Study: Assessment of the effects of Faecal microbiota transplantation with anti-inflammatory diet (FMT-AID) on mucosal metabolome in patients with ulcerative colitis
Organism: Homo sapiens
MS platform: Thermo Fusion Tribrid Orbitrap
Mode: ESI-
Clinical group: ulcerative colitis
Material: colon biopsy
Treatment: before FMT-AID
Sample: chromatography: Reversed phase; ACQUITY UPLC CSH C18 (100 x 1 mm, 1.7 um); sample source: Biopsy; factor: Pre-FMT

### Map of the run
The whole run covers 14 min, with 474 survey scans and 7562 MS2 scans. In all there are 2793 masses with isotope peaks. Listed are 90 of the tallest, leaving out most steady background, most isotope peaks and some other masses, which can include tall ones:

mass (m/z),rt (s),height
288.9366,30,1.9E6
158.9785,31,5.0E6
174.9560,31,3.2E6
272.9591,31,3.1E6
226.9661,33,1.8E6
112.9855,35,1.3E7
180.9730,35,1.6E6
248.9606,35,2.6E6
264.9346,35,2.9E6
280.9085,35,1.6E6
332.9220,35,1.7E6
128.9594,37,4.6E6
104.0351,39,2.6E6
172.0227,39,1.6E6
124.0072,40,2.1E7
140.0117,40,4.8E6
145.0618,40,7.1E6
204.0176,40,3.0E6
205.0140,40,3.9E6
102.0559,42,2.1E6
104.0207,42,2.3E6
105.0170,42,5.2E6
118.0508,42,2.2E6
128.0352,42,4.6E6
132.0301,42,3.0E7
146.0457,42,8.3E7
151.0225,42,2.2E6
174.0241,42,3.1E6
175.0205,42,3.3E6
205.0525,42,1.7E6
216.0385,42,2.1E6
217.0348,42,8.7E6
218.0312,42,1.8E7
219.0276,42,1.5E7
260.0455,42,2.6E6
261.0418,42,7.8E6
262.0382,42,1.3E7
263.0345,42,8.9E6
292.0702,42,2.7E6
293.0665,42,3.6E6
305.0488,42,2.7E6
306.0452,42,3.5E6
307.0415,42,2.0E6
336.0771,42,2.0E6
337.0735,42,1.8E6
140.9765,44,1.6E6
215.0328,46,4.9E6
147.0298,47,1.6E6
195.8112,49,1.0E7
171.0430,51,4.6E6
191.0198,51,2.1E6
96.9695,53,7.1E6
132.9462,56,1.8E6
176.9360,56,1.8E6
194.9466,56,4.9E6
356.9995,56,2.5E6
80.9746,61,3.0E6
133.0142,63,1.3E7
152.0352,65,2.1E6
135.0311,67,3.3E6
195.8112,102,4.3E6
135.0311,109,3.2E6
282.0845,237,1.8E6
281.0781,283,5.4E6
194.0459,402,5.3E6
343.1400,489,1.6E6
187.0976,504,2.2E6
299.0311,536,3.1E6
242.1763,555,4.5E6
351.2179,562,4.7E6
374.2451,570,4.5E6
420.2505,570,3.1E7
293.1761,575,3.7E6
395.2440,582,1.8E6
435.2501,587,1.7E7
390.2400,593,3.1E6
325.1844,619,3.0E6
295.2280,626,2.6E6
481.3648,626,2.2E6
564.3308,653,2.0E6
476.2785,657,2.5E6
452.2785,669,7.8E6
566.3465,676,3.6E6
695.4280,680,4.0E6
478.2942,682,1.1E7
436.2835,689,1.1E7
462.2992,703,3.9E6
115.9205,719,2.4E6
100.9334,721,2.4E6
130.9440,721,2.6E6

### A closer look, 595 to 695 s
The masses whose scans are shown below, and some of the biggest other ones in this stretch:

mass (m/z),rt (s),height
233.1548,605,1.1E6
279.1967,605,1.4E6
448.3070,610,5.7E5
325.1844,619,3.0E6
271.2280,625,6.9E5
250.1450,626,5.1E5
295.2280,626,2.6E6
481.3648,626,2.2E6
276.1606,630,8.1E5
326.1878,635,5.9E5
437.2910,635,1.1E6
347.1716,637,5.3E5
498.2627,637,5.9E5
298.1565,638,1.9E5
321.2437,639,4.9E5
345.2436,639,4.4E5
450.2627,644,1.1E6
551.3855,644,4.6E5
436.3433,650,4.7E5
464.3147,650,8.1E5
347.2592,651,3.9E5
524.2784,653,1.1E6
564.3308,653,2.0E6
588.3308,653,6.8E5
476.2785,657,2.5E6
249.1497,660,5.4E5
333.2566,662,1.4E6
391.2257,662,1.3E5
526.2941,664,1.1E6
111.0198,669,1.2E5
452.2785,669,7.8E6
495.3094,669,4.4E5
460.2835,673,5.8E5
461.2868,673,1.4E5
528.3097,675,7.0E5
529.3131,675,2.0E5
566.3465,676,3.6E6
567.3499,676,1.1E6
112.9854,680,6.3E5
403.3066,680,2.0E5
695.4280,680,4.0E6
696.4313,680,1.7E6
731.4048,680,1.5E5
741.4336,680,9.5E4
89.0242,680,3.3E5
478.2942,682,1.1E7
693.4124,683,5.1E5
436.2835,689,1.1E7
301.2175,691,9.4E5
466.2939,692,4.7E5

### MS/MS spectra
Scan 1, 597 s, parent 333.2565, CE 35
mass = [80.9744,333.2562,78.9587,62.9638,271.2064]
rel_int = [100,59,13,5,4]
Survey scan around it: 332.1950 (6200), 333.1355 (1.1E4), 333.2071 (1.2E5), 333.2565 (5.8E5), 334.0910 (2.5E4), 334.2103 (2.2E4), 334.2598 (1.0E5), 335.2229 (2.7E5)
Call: C18H38O3P-; most likely C18H39O3P as [M-H]-. No structure assigned.
Chance of each structure for C18H39O3P [M-H]-: CCCCCCCCCCCCCCCCCCO[PH](=O)O 0.29 | octadecan-3-yl dihydrogen phosphite, CCCCCCCCCCCCCCCC(CC)OP(O)O 0.03 | CC(C)CCCCCCCCCCCCCCCOP(O)O (in silico) 0.03 | none of these 0.65
Peak formulas, by exact mass: m/z 333.2562 C18H38O3P- (precursor) | m/z 80.9744 H2O3P- | m/z 78.9587 O3P-

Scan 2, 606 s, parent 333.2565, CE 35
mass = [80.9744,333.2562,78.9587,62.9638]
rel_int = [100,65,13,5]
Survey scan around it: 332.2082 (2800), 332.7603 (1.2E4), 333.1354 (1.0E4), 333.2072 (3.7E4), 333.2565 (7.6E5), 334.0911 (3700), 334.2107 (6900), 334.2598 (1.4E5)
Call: C18H38O3P-; most likely C18H39O3P as [M-H]-. No structure assigned.
Chance of each structure for C18H39O3P [M-H]-: CCCCCCCCCCCCCCCCCCO[PH](=O)O 0.29 | octadecan-3-yl dihydrogen phosphite, CCCCCCCCCCCCCCCC(CC)OP(O)O 0.03 | CC(C)CCCCCCCCCCCCCCCOP(O)O (in silico) 0.03 | none of these 0.65
Peak formulas, by exact mass: m/z 333.2562 C18H38O3P- (precursor) | m/z 80.9744 H2O3P- | m/z 78.9587 O3P-

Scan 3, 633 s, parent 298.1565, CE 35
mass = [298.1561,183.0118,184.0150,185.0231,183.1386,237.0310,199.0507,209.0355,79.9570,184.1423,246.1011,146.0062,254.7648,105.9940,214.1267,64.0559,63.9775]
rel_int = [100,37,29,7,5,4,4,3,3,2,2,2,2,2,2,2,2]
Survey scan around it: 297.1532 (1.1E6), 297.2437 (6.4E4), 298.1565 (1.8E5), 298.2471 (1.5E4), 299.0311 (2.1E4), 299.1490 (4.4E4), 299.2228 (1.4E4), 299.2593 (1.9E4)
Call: Ion formula C16H25O3S-; adduct and structure open. What was isolated is the M+1 isotope of that ion.

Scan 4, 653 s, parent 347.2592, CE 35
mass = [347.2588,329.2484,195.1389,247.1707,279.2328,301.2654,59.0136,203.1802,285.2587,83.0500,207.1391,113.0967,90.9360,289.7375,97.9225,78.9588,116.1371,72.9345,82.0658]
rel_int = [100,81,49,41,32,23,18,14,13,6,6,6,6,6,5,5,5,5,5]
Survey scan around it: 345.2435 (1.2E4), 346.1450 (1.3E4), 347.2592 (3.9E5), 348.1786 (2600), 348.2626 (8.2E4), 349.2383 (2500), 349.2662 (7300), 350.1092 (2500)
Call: Lipid FA 22:4;O (C22H36O3, [M-H]-); chains and positions are not fixed.
Peak formulas, by exact mass: m/z 347.2588 C22H35O3- (precursor) | m/z 329.2484 C22H33O2- loss of H2O | m/z 285.2587 C21H33- loss of CH2O3 | m/z 279.2328 C18H31O2- loss of C4H4O | m/z 247.1707 C16H23O2- loss of C6H12O | m/z 207.1391 C13H19O2- loss of C9H16O | m/z 203.1802 C15H23- loss of C7H12O3 | m/z 195.1389 C12H19O2- loss of C10H16O | m/z 113.0967 C7H13O- | m/z 83.0500 C5H7O- | m/z 59.0136 C2H3O2-

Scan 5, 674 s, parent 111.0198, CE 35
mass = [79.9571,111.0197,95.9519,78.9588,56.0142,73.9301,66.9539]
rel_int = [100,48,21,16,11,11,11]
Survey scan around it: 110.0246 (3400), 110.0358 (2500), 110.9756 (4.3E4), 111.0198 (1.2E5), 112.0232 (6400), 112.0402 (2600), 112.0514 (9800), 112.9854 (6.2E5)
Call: Reads as inorganic or metal-containing ion.

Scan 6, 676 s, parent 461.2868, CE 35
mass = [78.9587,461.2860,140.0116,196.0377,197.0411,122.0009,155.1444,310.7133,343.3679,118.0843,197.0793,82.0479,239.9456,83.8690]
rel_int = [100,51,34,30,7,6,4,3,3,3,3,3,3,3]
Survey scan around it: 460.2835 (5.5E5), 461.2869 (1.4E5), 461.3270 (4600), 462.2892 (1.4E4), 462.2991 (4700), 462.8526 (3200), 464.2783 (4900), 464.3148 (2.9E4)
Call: A weak lead: LPE O-18:3, C23H44NO6P, [M-H]-. What was isolated is the M+1 isotope of that ion.

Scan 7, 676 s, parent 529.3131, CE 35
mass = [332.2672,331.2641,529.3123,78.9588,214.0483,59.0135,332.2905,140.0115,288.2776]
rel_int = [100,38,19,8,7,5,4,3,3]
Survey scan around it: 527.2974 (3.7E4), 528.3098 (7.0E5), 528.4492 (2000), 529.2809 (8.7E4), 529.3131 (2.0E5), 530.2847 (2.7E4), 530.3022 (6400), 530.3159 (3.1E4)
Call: Tentative composition C27H47NO7P-. What was isolated is the M+1 isotope of that ion.

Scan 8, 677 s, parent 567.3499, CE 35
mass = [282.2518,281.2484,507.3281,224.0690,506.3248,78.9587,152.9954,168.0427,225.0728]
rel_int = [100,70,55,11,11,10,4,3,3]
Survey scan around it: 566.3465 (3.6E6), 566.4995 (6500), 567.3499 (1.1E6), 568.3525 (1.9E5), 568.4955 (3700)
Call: Ion formula C27H53NO9P-; adduct and structure open. What was isolated is the M+1 isotope of that ion.

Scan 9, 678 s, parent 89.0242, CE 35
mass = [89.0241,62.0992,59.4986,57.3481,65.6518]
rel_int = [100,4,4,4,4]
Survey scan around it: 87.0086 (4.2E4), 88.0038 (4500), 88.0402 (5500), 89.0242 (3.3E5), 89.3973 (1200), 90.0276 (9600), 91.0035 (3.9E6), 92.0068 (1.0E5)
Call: Ion formula C3H5O3-; adduct and structure open. This scan alone may not settle the call.

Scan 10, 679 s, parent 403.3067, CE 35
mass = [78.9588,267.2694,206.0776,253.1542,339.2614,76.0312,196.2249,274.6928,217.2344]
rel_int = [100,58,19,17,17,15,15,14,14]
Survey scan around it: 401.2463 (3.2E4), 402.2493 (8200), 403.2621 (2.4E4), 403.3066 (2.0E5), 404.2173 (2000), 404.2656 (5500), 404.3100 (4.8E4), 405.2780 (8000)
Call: Tentative composition C22H43O6-. Some main peaks are unassigned, so the spectrum may be mixed.

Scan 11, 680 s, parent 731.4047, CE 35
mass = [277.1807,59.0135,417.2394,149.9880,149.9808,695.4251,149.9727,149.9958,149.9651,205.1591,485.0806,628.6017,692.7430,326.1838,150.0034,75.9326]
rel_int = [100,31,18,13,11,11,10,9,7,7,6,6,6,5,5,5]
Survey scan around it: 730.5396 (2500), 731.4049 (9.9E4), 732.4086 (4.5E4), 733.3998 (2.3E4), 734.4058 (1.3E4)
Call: Tentatively Antioxidant 697, CC(C)(C)c1cc(CCC(=O)OCCNC(=O)C(=O)NCCOC(=O)CCc2cc(C(C)(C)C)c(O)c(C(C)(C)C)c2)cc(C(C)(C)C)c1O (C40H60N2O8, [M+Cl]-). This scan alone may not settle the call.
Chance of each structure for C40H60N2O8 [M+Cl]-: Antioxidant 697, CC(C)(C)c1cc(CCC(=O)OCCNC(=O)C(=O)NCCOC(=O)CCc2cc(C(C)(C)C)c(O)c(C(C)(C)C)c2)cc(C(C)(C)C)c1O 0.63 | none of these 0.37
Peak formulas, by exact mass: m/z 695.4251 C40H59N2O8- loss of HCl | m/z 277.1807 C17H25O3- | m/z 205.1591 C14H21O- | m/z 150.0034 C3H4NO6- | m/z 149.9958 C4H5ClNO3- | m/z 59.0135 C2H3O2-

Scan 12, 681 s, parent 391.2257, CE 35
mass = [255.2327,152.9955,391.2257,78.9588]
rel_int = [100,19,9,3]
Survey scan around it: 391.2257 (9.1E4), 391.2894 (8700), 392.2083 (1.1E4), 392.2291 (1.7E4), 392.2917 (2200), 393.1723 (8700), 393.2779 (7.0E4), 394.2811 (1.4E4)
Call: [M-H]- of C19H37O6P; a weak lead is CPA(16:0/0:0), CCCCCCCCCCCCCCCC(=O)OCC1COP(=O)(O)O1 or something close to it. Class: Glycerophospholipids.
Peak formulas, by exact mass: m/z 391.2257 C19H36O6P- (precursor) | m/z 255.2327 C16H31O2- loss of C3H5O4P | m/z 152.9955 C3H6O5P-

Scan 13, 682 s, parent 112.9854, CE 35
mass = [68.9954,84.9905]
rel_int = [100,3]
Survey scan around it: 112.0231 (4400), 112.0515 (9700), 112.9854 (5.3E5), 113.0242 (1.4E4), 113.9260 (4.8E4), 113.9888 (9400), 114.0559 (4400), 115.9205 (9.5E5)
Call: Tentative composition C2F3O2-. Class: Carboxylic acids and derivatives.
Chance of each structure for C2HF3O2 [M-H]-: Trifluoroacetic acid, O=C(O)C(F)(F)F 0.49 | none of these 0.51
Peak formulas, by exact mass: m/z 68.9954 CF3- loss of CO2

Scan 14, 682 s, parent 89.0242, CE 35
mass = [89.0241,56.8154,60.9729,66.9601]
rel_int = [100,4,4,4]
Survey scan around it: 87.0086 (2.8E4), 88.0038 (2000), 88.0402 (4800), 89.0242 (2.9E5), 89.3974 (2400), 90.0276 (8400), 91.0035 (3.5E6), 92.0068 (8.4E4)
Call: Tentative composition C3H5O3-. This scan alone may not settle the call.

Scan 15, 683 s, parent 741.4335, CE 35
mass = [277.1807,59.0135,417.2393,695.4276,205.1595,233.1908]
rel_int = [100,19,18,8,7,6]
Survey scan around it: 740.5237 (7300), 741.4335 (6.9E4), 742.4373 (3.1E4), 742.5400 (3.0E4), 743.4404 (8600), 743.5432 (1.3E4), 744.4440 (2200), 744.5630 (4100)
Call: Elutes with scan 11, and the two masses fit one molecule, C40H60N2O8, as [M+Cl]- there and [M+HCOO]- here. That would make the ion C41H61N2O10-.
Peak formulas, by exact mass: m/z 695.4276 C40H59N2O8- loss of CH2O2 | m/z 417.2393 C23H33N2O5- | m/z 277.1807 C17H25O3- | m/z 233.1908 C16H25O- | m/z 205.1595 C14H21O- | m/z 59.0135 C2H3O2-

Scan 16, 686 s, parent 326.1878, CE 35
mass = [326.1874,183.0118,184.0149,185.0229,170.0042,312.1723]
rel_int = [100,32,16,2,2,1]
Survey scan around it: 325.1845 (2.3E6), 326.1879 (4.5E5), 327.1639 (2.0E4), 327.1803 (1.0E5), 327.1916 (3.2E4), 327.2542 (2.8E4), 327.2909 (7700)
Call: [M-H]- of C18H30O3S; a weak lead is 4-dodecan-6-ylbenzenesulfonic acid, CCCCCCC(CCCCC)c1ccc(S(=O)(=O)O)cc1 or something close to it. Class: Benzene and substituted derivatives. What was isolated is the M+1 isotope of that ion.

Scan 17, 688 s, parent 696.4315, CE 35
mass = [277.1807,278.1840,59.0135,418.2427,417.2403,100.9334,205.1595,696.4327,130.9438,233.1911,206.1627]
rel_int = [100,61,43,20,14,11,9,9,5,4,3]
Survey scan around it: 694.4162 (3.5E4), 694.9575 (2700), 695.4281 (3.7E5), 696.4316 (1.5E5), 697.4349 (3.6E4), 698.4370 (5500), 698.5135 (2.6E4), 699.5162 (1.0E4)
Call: Ion formula C40H59N2O8-; adduct and structure open. Class: Carboxylic acids and derivatives. What was isolated is the M+1 isotope of that ion.

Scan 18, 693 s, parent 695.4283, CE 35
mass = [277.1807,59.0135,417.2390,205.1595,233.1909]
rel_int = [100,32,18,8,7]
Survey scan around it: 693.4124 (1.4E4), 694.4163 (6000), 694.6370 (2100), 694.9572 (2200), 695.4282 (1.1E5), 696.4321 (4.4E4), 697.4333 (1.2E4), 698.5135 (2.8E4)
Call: This mass peaks at the same time as that of scan 11, and together they fit one molecule, C40H60N2O8, as [M+Cl]- there and [M-H]- here. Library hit: Antioxidant 697; C40H60N2O8; [M-H]-; CC(C)(C)c1cc(CCC(=O)OCCNC(=O)C(=O)NCCOC(=O)CCc2cc(C(C)(C)C)c(O)c(C(C)(C)C)c2)cc(C(C)(C)C)c1O.
Peak formulas, by exact mass: m/z 417.2390 C23H33N2O5- | m/z 277.1807 C17H25O3- (*OC(=O)CCc1cc(C(C)(C)C)c(O)c(C(C)(C)C)c1) | m/z 233.1909 C16H25O- (*CCc1cc(C(C)(C)C)c(O)c(C(C)(C)C)c1) | m/z 205.1595 C14H21O- (*c1cc(C(C)(C)C)c(O)c(C(C)(C)C)c1) | m/z 59.0135 C2H3O2- acetate or sugar cross-ring ion

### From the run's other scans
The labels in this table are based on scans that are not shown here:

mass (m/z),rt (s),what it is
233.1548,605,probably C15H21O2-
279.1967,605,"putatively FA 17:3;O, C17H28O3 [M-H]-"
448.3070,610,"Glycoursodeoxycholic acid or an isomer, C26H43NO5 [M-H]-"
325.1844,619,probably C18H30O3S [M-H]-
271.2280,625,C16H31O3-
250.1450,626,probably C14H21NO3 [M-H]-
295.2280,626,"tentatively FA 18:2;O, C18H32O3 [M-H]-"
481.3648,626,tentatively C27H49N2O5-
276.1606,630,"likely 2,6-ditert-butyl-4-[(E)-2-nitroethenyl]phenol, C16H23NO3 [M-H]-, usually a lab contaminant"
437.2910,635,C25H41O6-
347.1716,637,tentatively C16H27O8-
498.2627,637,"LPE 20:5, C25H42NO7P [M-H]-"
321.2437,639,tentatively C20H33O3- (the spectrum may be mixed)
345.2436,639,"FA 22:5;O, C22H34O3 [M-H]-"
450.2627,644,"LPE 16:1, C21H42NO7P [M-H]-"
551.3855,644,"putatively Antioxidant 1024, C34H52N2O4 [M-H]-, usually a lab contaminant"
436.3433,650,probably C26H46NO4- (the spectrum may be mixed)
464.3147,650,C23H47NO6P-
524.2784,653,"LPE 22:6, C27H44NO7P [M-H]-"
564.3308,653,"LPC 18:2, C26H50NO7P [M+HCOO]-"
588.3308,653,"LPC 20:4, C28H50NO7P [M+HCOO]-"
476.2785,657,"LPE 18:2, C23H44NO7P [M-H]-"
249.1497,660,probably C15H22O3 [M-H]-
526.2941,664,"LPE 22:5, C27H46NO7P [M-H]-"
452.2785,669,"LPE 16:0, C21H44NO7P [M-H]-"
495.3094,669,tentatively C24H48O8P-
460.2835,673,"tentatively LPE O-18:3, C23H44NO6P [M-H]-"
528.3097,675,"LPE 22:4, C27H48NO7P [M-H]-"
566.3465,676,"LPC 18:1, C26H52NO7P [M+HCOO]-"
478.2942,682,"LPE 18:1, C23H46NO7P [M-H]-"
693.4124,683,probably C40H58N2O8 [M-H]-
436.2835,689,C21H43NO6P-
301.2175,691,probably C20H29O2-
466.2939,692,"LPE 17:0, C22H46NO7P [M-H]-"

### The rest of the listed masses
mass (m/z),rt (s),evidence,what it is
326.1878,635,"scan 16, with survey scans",probably an isotope peak of 325.1844
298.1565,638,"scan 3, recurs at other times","perhaps an isotope peak of C16H25O3S- (perhaps background, or a peak's tail)"
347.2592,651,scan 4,"FA 22:4;O, C22H36O3 [M-H]-"
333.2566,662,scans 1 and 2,probably C18H39O3P [M-H]-
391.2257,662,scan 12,"tentatively CPA(16:0/0:0) or an isomer, C19H37O6P [M-H]-"
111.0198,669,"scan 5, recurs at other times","probably an inorganic or metal-containing ion (perhaps background, or a peak's tail)"
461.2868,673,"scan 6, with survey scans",probably an isotope peak of 460.2835
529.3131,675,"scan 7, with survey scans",probably an isotope peak of 528.3097
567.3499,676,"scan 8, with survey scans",probably an isotope peak of 566.3465
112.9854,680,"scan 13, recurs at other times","tentatively C2F3O2- (perhaps background, or a peak's tail)"
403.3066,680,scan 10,tentatively C22H43O6- (the spectrum may be mixed)
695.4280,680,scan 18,"putatively Antioxidant 697, C40H60N2O8 [M-H]-, usually a lab contaminant"
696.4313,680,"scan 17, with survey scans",probably an isotope peak of 695.4280
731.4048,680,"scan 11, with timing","probably [M+Cl]- of the molecule that gives 695.4280 (putatively Antioxidant 697), usually a lab contaminant"
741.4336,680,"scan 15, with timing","probably [M+HCOO]- of the molecule that gives 695.4280 (putatively Antioxidant 697), usually a lab contaminant"
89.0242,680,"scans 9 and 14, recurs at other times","probably C3H5O3- (perhaps background, or a peak's tail)"

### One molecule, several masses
- At 680 s, 3 masses probably come from one molecule, putatively Antioxidant 697 (C40H60N2O8), usually a lab contaminant: 695.4280 [M-H]-, 741.4336 [M+HCOO]- and 731.4048 [M+Cl]-.